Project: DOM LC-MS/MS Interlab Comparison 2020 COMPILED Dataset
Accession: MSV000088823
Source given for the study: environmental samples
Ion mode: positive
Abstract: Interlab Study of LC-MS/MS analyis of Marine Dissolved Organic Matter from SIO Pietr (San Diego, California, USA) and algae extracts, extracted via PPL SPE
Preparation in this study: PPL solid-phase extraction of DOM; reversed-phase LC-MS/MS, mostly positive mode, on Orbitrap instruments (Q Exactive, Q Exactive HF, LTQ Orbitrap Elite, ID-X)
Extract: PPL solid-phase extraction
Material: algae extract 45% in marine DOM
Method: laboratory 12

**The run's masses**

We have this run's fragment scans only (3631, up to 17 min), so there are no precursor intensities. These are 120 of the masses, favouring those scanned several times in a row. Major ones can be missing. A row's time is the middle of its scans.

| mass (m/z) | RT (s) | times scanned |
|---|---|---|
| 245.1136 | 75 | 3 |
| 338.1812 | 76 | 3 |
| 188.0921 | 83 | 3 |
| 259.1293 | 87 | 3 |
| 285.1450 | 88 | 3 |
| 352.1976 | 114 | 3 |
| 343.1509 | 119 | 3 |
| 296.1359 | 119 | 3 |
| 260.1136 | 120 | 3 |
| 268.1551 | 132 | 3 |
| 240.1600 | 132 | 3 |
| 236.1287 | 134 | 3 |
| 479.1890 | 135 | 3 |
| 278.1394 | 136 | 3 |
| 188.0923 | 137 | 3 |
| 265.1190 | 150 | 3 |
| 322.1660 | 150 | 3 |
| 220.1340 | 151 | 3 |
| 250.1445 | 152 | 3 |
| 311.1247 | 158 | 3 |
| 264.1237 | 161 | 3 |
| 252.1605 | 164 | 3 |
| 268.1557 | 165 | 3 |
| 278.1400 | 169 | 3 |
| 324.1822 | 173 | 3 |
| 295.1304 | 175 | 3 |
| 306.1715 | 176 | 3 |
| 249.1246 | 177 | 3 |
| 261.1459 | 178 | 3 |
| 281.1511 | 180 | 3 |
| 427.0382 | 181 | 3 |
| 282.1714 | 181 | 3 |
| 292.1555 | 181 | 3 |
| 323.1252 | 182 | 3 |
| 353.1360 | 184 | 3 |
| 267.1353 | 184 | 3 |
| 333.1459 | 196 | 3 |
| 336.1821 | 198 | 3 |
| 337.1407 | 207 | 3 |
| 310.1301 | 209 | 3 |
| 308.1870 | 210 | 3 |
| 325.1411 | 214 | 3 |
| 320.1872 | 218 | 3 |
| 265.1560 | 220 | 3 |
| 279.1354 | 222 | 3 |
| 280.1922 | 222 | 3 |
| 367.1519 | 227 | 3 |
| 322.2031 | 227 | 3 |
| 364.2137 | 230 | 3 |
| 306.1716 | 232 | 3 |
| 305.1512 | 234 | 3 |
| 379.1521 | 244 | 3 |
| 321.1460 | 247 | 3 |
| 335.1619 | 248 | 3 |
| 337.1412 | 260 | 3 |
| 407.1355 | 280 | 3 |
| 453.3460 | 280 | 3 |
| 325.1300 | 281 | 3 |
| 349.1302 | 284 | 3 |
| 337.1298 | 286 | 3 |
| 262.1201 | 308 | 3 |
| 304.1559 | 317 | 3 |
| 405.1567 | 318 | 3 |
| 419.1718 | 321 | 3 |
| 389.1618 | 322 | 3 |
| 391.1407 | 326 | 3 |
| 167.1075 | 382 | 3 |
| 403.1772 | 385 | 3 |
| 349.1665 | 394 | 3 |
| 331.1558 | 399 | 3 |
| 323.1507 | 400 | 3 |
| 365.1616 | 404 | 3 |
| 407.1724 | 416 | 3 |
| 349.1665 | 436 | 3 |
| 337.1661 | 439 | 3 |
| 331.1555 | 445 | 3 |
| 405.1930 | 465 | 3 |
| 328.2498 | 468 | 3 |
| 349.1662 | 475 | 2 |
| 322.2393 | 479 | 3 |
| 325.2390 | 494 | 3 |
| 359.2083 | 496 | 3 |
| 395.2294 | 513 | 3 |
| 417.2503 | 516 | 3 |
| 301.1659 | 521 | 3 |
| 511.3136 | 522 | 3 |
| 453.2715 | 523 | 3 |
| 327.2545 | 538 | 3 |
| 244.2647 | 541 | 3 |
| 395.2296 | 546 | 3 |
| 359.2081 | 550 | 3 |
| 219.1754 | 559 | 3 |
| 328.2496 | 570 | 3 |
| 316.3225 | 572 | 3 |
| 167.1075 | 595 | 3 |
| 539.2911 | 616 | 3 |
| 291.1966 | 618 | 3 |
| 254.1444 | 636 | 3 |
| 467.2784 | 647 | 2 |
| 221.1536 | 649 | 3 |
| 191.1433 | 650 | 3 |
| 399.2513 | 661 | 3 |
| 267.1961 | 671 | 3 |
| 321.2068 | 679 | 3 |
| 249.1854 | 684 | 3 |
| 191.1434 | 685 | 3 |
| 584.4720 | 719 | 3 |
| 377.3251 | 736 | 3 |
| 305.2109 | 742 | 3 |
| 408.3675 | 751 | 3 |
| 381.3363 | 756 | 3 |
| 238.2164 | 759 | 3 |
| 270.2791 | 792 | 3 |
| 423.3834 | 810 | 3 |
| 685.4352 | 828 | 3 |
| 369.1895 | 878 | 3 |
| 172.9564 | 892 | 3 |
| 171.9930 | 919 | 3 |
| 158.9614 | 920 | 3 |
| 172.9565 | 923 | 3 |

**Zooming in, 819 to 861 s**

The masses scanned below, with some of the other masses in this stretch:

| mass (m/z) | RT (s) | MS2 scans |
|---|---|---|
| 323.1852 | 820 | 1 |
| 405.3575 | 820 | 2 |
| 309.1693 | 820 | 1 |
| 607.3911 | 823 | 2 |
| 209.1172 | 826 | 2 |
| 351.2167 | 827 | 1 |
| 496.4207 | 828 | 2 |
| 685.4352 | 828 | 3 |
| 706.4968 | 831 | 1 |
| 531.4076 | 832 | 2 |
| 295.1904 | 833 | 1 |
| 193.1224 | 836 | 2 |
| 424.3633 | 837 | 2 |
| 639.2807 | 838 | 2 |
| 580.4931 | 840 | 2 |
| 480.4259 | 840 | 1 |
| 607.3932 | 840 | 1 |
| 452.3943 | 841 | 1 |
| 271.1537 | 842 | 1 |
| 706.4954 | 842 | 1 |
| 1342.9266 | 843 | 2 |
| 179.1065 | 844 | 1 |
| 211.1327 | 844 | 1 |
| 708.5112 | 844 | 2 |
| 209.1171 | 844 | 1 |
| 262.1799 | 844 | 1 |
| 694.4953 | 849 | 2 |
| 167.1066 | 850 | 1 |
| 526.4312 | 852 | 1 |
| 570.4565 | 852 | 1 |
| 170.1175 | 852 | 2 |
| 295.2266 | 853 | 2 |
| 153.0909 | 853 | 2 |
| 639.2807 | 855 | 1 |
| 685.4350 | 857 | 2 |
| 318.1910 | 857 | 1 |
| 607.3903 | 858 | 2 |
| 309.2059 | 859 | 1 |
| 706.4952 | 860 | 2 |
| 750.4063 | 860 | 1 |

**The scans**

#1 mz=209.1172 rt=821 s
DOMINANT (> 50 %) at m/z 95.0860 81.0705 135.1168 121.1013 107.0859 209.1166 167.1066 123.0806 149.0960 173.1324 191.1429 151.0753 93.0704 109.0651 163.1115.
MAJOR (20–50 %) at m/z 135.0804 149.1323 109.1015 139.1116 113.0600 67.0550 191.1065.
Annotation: Precursor loses C2H2O to 167.1066, CH2O2 to 163.1115, C2H4O2 to 149.0960, C2H2O3 to 135.1168. Formula candidates: C12H17O3+ 0.84. Assuming C12H17O3+: peaks explained: 151.0753 C9H11O2+, 149.0960 C10H13O+, 139.1116 C9H15O+, 135.1168 C10H15+, 113.0600 C6H9O2+, 109.1015 C8H13+, 109.0651 C7H9O+, 107.0859 C8H11+, 95.0860 C7H11+, 93.0704 C7H9+, 81.0705 C6H9+, 67.0550 C5H7+. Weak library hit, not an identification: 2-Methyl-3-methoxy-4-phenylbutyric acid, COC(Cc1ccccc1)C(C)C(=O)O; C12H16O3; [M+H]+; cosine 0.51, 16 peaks.

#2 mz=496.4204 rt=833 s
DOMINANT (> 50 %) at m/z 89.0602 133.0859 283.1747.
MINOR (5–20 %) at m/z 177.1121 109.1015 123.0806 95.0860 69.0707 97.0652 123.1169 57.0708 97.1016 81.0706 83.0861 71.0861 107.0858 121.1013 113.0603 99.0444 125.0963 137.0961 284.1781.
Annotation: Ion formula probably C26H58NO7+.
Assigned peaks:
  57.0708 C4H9+
  69.0707 C5H9+
  71.0861 C5H11+
  81.0706 C6H9+
  83.0861 C6H11+
  95.0860 C7H11+
  97.0652 C6H9O+
  97.1016 C7H13+
  99.0444 C5H7O2+
  107.0858 C8H11+
  109.1015 C8H13+
  113.0603 C6H9O2+
  123.1169 C9H15+
  125.0963 C8H13O+
  137.0961 C9H13O+
Possible structures for C26H54O7 [M+NH4]+ (probability):
  3,6,9,12,15,18-Hexaoxadotriacontan-1-ol, CCCCCCCCCCCCCCOCCOCCOCCOCCOCCOCCO, p=0.41
  other, p=0.59

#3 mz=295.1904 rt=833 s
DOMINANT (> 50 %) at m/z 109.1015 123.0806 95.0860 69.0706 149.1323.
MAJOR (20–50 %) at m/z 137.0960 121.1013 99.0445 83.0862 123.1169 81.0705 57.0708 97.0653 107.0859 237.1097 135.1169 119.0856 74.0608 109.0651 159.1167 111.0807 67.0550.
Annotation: Likely formula C17H26O4 ([M+H]+, ion C17H27O4+).
Assigned peaks:
  57.0708 C4H9+
  67.0550 C5H7+
  69.0706 C5H9+
  81.0705 C6H9+
  83.0862 C6H11+
  95.0860 C7H11+
  97.0653 C6H9O+
  99.0445 C5H7O2+
  107.0859 C8H11+
  109.0651 C7H9O+
  109.1015 C8H13+
  111.0807 C7H11O+
  119.0856 C9H11+
  123.1169 C9H15+
  135.1169 C10H15+
  137.0960 C9H13O+

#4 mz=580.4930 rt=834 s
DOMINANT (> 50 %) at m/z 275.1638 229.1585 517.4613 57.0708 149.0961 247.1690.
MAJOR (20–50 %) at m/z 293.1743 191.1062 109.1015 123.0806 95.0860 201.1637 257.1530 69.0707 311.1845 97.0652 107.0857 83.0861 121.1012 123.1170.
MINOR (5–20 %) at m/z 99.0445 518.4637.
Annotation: Ion formula probably C35H66NO5+. A better scan would help confirm this.

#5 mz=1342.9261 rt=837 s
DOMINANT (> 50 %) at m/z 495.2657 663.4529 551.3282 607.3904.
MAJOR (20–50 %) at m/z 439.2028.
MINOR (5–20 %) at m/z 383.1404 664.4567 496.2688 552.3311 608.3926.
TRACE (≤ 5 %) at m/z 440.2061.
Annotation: The ion is C84H130NO8P2+. This ion alone may not settle the call. Some main peaks are unassigned, so the spectrum may be mixed.

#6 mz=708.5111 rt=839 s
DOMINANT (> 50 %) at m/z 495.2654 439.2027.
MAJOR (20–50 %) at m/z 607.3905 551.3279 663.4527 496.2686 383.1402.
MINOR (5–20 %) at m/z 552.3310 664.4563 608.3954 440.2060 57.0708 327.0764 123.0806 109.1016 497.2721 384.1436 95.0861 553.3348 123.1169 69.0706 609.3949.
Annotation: Precursor loses C2H7N to 663.4527. By mass alone: 123.1169 C9H15+, 109.1016 C8H13+, 95.0861 C7H11+, 69.0706 C5H9+, 57.0708 C4H9+.

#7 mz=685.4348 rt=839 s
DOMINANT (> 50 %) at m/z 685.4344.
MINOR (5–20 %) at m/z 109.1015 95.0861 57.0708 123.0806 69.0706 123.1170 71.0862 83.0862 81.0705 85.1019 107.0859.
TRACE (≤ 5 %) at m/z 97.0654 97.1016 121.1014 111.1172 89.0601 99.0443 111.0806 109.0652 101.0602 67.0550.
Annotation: By mass alone: 123.1170 C9H15+, 111.1172 C8H15+, 109.1015 C8H13+, 107.0859 C8H11+, 97.1016 C7H13+, 95.0861 C7H11+, 89.0601 C4H9O2+, 85.1019 C6H13+, 83.0862 C6H11+, 81.0705 C6H9+, 71.0862 C5H11+, 69.0706 C5H9+, 67.0550 C5H7+, 57.0708 C4H9+. Formula candidates: C40H61O9+ 0.43.

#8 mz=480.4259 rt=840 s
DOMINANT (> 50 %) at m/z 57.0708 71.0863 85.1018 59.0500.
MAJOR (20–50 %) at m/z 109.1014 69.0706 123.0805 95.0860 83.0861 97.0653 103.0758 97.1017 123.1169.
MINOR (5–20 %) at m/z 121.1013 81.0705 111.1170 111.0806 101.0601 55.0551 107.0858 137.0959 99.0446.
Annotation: Ion formula probably C26H58NO6+.
Assigned peaks:
  55.0551 C4H7+
  57.0708 C4H9+
  59.0500 C3H7O+
  69.0706 C5H9+
  71.0863 C5H11+
  81.0705 C6H9+
  83.0861 C6H11+
  85.1018 C6H13+
  95.0860 C7H11+
  97.0653 C6H9O+
  97.1017 C7H13+
  99.0446 C5H7O2+
  101.0601 C5H9O2+
  103.0758 C5H11O2+
  107.0858 C8H11+
  109.1014 C8H13+
  111.0806 C7H11O+
  111.1170 C8H15+
  123.1169 C9H15+

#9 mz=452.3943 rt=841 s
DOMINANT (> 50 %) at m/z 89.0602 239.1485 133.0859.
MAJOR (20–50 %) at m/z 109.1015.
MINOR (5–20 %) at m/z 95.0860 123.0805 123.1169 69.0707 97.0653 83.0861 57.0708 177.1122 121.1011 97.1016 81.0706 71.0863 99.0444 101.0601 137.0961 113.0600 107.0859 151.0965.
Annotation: Ion formula probably C24H54NO6+. A better scan would help confirm this.
Assigned peaks:
  57.0708 C4H9+
  69.0707 C5H9+
  71.0863 C5H11+
  81.0706 C6H9+
  83.0861 C6H11+
  95.0860 C7H11+
  97.0653 C6H9O+
  97.1016 C7H13+
  99.0444 C5H7O2+
  101.0601 C5H9O2+
  107.0859 C8H11+
  109.1015 C8H13+
  113.0600 C6H9O2+
  123.1169 C9H15+
  137.0961 C9H13O+
  151.0965 C6H15O4+
Possible structures for C24H50O6 [M+NH4]+ (probability):
  CCCCCCCCCCCCCCOCCOCCOCCOCCOCCO, p=0.24
  other, p=0.76

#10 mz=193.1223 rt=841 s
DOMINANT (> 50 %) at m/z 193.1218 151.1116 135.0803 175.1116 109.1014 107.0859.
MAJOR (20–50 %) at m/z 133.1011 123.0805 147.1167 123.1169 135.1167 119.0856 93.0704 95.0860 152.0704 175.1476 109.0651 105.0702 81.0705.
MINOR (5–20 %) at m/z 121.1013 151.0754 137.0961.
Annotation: Precursor loses H2O to 175.1116, C2H2O to 151.1116, C3H6 to 151.0754, CH2O2 to 147.1167. By mass alone: 123.1169 C9H15+, 119.0856 C9H11+, 109.1014 C8H13+, 107.0859 C8H11+, 105.0702 C8H9+, 95.0860 C7H11+, 93.0704 C7H9+, 81.0705 C6H9+.

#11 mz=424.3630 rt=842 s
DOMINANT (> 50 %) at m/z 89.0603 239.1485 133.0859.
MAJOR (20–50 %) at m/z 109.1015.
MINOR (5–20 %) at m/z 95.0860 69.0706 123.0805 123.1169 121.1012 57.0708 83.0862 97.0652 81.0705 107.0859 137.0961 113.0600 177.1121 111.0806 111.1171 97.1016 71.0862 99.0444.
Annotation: [M+NH4]+ of C22H46O6; probably Laureth-5, CCCCCCCCCCCCOCCOCCOCCOCCOCCO or a near isomer.
Assigned peaks:
  57.0708 C4H9+
  69.0706 C5H9+
  71.0862 C5H11+
  81.0705 C6H9+
  83.0862 C6H11+
  95.0860 C7H11+
  97.0652 C6H9O+
  97.1016 C7H13+
  99.0444 C5H7O2+
  107.0859 C8H11+
  109.1015 C8H13+
  111.0806 C7H11O+
  111.1171 C8H15+
  113.0600 C6H9O2+
  123.1169 C9H15+
  137.0961 C9H13O+
Possible structures for C22H46O6 [M+NH4]+ (probability):
  Laureth-5, CCCCCCCCCCCCOCCOCCOCCOCCOCCO, p=0.18
  CCCCCCCCCCC(C)OCCOCCOCCOCCOCCO, p=0.08
  CCCCCCCCCC(CC)OCCOCCOCCOCCOCCO, p=0.05
  other, p=0.69

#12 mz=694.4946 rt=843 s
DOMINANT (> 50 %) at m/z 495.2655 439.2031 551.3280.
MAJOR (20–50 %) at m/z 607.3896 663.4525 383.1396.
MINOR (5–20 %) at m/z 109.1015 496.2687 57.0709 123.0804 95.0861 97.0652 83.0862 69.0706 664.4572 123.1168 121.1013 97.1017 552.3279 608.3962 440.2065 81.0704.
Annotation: Precursor loses CH5N to 663.4525. Formula candidates: C36H72NO9S+ 0.51. Assuming C36H72NO9S+: peaks explained: 663.4525 C35H67O9S+, 607.3896 C31H59O9S+, 551.3280 C27H51O9S+, 495.2655 C23H43O9S+, 439.2031 C19H35O9S+, 383.1396 C15H27O9S+, 123.1168 C9H15+, 109.1015 C8H13+, 97.1017 C7H13+, 97.0652 C6H9O+, 95.0861 C7H11+, 83.0862 C6H11+, 81.0704 C6H9+, 69.0706 C5H9+, 57.0709 C4H9+.

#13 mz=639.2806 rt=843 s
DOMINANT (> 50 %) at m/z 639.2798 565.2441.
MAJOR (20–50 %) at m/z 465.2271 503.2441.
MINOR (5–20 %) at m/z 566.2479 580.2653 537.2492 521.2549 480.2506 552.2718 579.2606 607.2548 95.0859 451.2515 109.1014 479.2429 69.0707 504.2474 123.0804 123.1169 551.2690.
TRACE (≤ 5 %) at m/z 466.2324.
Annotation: Ion formula probably C33H44NaO11+. A better scan would help confirm this.
Assigned peaks:
  69.0707 C5H9+
  95.0859 C7H11+
  109.1014 C8H13+
  123.1169 C9H15+
  551.2690 C32H39O8+
  579.2606 C31H40NaO9+ loss of C2H4O2
  580.2653 C31H41NaO9+•
  607.2548 C32H40NaO10+ loss of CH4O
  639.2798 C33H44NaO11+ precursor

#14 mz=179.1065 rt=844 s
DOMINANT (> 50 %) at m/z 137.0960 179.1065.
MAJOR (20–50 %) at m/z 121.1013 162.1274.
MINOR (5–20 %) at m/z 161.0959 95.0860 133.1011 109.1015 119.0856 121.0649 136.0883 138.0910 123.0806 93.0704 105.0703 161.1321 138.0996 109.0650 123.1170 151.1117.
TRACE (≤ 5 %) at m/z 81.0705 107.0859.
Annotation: Likely formula C11H14O2 ([M+H]+, ion C11H15O2+).
Assigned peaks:
  81.0705 C6H9+ loss of C5H6O2
  93.0704 C7H9+ loss of C4H6O2
  95.0860 C7H11+ loss of C4H4O2
  105.0703 C8H9+ loss of C3H6O2
  107.0859 C8H11+ loss of C3H4O2
  109.0650 C7H9O+ loss of C4H6O
  109.1015 C8H13+ loss of C3H2O2
  119.0856 C9H11+ loss of C2H4O2
  121.0649 C8H9O+ loss of C3H6O
  123.1170 C9H15+ loss of C2O2
  137.0960 C9H13O+ loss of C2H2O
  151.1117 C10H15O+ loss of CO
  179.1065 C11H15O2+ precursor
Possible structures for C11H14O2 [M+H]+ (probability):
  3-acetyl-2,4,4-trimethylcyclohexa-2,5-dien-1-one, CC(=O)C1=C(C)C(=O)C=CC1(C)C, p=0.16
  2,6-dimethyl-6-(2-oxopropyl)cyclohexa-2,4-dien-1-one, CC(=O)CC1(C)C=CC=C(C)C1=O, p=0.10
  5-acetyl-4,6,6-trimethylcyclohexa-2,4-dien-1-one, CC(=O)C1=C(C)C=CC(=O)C1(C)C, p=0.07
  other, p=0.67

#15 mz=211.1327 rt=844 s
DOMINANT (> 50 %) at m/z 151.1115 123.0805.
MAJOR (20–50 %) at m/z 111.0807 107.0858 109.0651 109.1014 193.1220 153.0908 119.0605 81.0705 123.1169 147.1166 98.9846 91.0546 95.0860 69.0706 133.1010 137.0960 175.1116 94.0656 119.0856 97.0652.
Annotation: Likely formula C12H18O3 ([M+H]+, ion C12H19O3+).
Assigned peaks:
  69.0706 C5H9+
  81.0705 C6H9+
  91.0546 C7H7+
  95.0860 C7H11+
  97.0652 C6H9O+
  107.0858 C8H11+
  109.0651 C7H9O+
  109.1014 C8H13+
  111.0807 C7H11O+
  119.0856 C9H11+ loss of C3H8O3
  123.1169 C9H15+ loss of C3H4O3
  137.0960 C9H13O+ loss of C3H6O2

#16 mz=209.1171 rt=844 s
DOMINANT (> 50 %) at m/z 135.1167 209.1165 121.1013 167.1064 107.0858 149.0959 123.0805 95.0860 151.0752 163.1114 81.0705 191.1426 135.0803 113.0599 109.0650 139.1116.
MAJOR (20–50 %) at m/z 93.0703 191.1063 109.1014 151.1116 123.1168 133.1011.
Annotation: Precursor loses C2H2O to 167.1064, CH2O2 to 163.1114, C2H4O2 to 149.0959, C2H2O3 to 135.1167. By mass alone: 135.1167 C10H15+, 123.1168 C9H15+, 109.1014 C8H13+, 107.0858 C8H11+, 95.0860 C7H11+, 93.0703 C7H9+, 81.0705 C6H9+.

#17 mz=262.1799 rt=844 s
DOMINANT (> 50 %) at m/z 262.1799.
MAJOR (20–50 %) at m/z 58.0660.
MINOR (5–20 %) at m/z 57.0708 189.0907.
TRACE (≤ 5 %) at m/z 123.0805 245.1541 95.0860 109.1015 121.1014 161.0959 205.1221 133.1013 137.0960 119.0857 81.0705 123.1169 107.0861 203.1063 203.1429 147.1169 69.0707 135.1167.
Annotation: Likely formula C16H23NO2 ([M+H]+, ion C16H24NO2+). A better scan would help confirm this.
Assigned peaks:
  57.0708 C4H9+
  58.0660 C3H8N+
  69.0707 C5H9+
  81.0705 C6H9+
  95.0860 C7H11+
  107.0861 C8H11+
  109.1015 C8H13+
  119.0857 C9H11+
  123.1169 C9H15+
  135.1167 C10H15+
  137.0960 C9H13O+
  147.1169 C11H15+
  245.1541 C16H21O2+ loss of NH3
  262.1799 C16H24NO2+ precursor

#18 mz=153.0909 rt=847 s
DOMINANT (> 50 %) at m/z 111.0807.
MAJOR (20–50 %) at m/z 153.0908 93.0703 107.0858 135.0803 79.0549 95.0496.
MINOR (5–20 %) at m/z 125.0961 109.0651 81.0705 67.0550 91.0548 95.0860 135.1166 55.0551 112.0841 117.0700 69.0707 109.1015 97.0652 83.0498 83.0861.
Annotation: The ion is C9H13O2+.
Assigned peaks:
  55.0551 C4H7+ loss of C5H6O2
  67.0550 C5H7+ loss of C4H6O2
  69.0707 C5H9+ loss of C4H4O2
  79.0549 C6H7+ loss of C3H6O2
  81.0705 C6H9+ loss of C3H4O2
  83.0498 C5H7O+ loss of C4H6O
  83.0861 C6H11+ loss of C3H2O2
  91.0548 C7H7+ loss of C2H6O2
  93.0703 C7H9+ loss of C2H4O2
  95.0496 C6H7O+ loss of C3H6O
  95.0860 C7H11+ loss of C2H2O2
  97.0652 C6H9O+ loss of C3H4O
  107.0858 C8H11+ loss of CH2O2
  109.0651 C7H9O+ loss of C2H4O
  109.1015 C8H13+ loss of CO2
  111.0807 C7H11O+ loss of C2H2O
  117.0700 C9H9+ loss of 2 H2O
  125.0961 C8H13O+ loss of CO
  153.0908 C9H13O2+ precursor

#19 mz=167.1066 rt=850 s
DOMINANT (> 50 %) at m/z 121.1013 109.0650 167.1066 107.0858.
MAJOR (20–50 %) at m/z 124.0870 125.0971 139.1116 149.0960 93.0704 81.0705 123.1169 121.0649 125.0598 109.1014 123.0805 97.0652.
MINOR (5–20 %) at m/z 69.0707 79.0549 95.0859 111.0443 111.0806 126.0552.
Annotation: The ion is C10H15O2+.
Assigned peaks:
  69.0707 C5H9+ loss of C5H6O2
  79.0549 C6H7+ loss of C4H8O2
  81.0705 C6H9+ loss of C4H6O2
  93.0704 C7H9+ loss of C3H6O2
  95.0859 C7H11+ loss of C3H4O2
  97.0652 C6H9O+ loss of C4H6O
  107.0858 C8H11+ loss of C2H4O2
  109.0650 C7H9O+ loss of C3H6O
  109.1014 C8H13+ loss of C2H2O2
  111.0443 C6H7O2+ loss of C4H8
  111.0806 C7H11O+ loss of C3H4O
  121.0649 C8H9O+ loss of C2H6O
  123.1169 C9H15+ loss of CO2
  125.0598 C7H9O2+ loss of C3H6
  125.0971 C8H13O+ loss of C2H2O
  139.1116 C9H15O+ loss of CO
  167.1066 C10H15O2+ precursor

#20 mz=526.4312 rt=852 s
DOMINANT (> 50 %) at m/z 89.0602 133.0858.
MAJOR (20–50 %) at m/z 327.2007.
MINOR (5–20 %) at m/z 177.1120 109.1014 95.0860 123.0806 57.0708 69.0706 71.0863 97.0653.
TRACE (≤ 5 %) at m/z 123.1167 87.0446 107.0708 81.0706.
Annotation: Likely formula C27H56O8 ([M+NH4]+, ion C27H60NO8+).
Assigned peaks:
  57.0708 C4H9+
  69.0706 C5H9+
  71.0863 C5H11+
  81.0706 C6H9+
  87.0446 C4H7O2+
  95.0860 C7H11+
  97.0653 C6H9O+
  107.0708 C4H11O3+
  109.1014 C8H13+
  123.1167 C9H15+
Possible structures for C27H56O8 [M+NH4]+ (probability):
  CCCCCCCCCCCCCOCCOCCOCCOCCOCCOCCOCCO, p=0.19
  CCCCCCCCCCCC(C)OCCOCCOCCOCCOCCOCCOCCO (in silico), p=0.10
  other, p=0.71

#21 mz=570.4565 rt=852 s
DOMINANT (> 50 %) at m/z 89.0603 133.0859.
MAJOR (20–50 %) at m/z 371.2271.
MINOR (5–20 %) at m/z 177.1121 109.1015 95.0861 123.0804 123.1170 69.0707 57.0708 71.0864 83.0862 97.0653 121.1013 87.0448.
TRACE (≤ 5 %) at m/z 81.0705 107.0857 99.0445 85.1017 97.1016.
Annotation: Likely formula C29H60O9 ([M+NH4]+, ion C29H64NO9+).
Assigned peaks:
  57.0708 C4H9+
  69.0707 C5H9+
  71.0864 C5H11+
  81.0705 C6H9+
  83.0862 C6H11+
  85.1017 C6H13+
  87.0448 C4H7O2+
  89.0603 C4H9O2+
  95.0861 C7H11+
  97.0653 C6H9O+
  97.1016 C7H13+
  99.0445 C5H7O2+
  107.0857 C8H11+
  109.1015 C8H13+
  123.1170 C9H15+
  177.1121 C8H17O4+

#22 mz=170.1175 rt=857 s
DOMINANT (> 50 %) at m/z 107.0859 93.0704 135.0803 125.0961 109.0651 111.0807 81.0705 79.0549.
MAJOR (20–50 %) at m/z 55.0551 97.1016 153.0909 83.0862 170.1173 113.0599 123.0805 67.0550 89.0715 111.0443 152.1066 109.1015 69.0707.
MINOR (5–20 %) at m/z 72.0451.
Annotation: The ion is C9H16NO2+.
Assigned peaks:
  55.0551 C4H7+
  67.0550 C5H7+
  69.0707 C5H9+
  72.0451 C3H6NO+ loss of C6H10O
  79.0549 C6H7+ loss of C3H9NO2
  81.0705 C6H9+ loss of C3H7NO2
  83.0862 C6H11+ loss of C3H5NO2
  93.0704 C7H9+ loss of C2H7NO2
  97.1016 C7H13+ loss of C2H3NO2
  107.0859 C8H11+ loss of CH5NO2
  109.0651 C7H9O+ loss of C2H7NO
  109.1015 C8H13+ loss of CH3NO2
  111.0443 C6H7O2+ loss of C3H9N
  111.0807 C7H11O+ loss of C2H5NO
  113.0599 C6H9O2+ loss of C3H7N
  125.0961 C8H13O+ loss of CH3NO
  170.1173 C9H16NO2+ precursor

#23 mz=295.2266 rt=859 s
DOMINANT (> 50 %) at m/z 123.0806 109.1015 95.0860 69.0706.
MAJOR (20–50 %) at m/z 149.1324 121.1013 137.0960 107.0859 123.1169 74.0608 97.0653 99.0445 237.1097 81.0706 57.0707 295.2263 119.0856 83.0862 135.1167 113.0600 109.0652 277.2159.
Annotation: The ion is C18H31O3+.
Assigned peaks:
  57.0707 C4H9+
  69.0706 C5H9+
  81.0706 C6H9+
  83.0862 C6H11+
  95.0860 C7H11+
  97.0653 C6H9O+
  99.0445 C5H7O2+
  107.0859 C8H11+
  109.0652 C7H9O+
  109.1015 C8H13+
  113.0600 C6H9O2+
  119.0856 C9H11+
  123.1169 C9H15+
  135.1167 C10H15+
  137.0960 C9H13O+
  149.1324 C11H17+
  295.2263 C18H31O3+ precursor

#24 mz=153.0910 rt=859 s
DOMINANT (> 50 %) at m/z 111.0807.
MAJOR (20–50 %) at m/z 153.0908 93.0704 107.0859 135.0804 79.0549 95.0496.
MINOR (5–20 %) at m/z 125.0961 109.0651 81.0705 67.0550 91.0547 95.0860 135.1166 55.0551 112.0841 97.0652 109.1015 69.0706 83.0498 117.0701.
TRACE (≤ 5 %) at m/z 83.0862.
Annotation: The ion is C9H13O2+.
Assigned peaks:
  55.0551 C4H7+ loss of C5H6O2
  67.0550 C5H7+ loss of C4H6O2
  69.0706 C5H9+ loss of C4H4O2
  79.0549 C6H7+ loss of C3H6O2
  81.0705 C6H9+ loss of C3H4O2
  83.0498 C5H7O+ loss of C4H6O
  83.0862 C6H11+ loss of C3H2O2
  91.0547 C7H7+ loss of C2H6O2
  93.0704 C7H9+ loss of C2H4O2
  95.0496 C6H7O+ loss of C3H6O
  95.0860 C7H11+ loss of C2H2O2
  97.0652 C6H9O+ loss of C3H4O
  107.0859 C8H11+ loss of CH2O2
  109.0651 C7H9O+ loss of C2H4O
  109.1015 C8H13+ loss of CO2
  111.0807 C7H11O+ loss of C2H2O
  117.0701 C9H9+ loss of 2 H2O
  125.0961 C8H13O+ loss of CO
  153.0908 C9H13O2+ precursor

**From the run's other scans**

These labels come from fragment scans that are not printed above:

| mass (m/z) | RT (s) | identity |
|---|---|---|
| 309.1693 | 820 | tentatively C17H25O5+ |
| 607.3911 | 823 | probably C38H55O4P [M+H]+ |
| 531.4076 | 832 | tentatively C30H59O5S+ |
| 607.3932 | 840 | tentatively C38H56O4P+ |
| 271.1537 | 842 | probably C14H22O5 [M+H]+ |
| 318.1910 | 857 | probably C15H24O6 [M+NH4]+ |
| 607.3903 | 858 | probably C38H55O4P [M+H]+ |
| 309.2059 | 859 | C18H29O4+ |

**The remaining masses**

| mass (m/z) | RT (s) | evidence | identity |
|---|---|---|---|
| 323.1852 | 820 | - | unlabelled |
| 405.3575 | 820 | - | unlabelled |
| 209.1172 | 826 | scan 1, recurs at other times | unlabelled (perhaps background, or a peak's tail) |
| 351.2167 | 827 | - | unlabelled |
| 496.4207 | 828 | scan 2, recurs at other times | tentatively C26H58NO7+ (perhaps background, or a peak's tail) |
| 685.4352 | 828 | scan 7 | unlabelled |
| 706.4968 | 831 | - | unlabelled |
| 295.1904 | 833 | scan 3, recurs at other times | probably C17H26O4 [M+H]+ (perhaps background, or a peak's tail) |
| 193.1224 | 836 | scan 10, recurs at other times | unlabelled (perhaps background, or a peak's tail) |
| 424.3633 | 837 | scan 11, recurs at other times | likely Laureth-5 or an isomer, C22H46O6 [M+NH4]+, usually a lab contaminant (perhaps background, or a peak's tail) |
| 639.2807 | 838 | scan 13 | tentatively C33H44NaO11+ |
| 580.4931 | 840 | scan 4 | tentatively C35H66NO5+ |
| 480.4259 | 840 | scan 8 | tentatively C26H58NO6+ |
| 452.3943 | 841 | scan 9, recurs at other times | tentatively C24H54NO6+ (perhaps background, or a peak's tail) |
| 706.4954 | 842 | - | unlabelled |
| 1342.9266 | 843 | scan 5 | probably C84H130NO8P2+ (the spectrum may be mixed) |
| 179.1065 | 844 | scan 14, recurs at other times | probably C11H14O2 [M+H]+ (perhaps background, or a peak's tail) |
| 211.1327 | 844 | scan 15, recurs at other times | probably C12H18O3 [M+H]+ (perhaps background, or a peak's tail) |
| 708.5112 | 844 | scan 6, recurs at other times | unlabelled (perhaps background, or a peak's tail) |
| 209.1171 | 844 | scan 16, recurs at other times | unlabelled (perhaps background, or a peak's tail) |
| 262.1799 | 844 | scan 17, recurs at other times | probably C16H23NO2 [M+H]+ (perhaps background, or a peak's tail) |
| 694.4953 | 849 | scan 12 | unlabelled |
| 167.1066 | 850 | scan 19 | C10H15O2+ |
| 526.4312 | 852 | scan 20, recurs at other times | probably C27H56O8 [M+NH4]+ (perhaps background, or a peak's tail) |
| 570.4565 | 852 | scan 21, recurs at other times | probably C29H60O9 [M+NH4]+ (perhaps background, or a peak's tail) |
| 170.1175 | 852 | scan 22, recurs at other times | C9H16NO2+ (perhaps background, or a peak's tail) |
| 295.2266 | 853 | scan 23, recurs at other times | C18H31O3+ (perhaps background, or a peak's tail) |
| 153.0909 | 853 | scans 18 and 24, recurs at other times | C9H13O2+ (perhaps background, or a peak's tail) |
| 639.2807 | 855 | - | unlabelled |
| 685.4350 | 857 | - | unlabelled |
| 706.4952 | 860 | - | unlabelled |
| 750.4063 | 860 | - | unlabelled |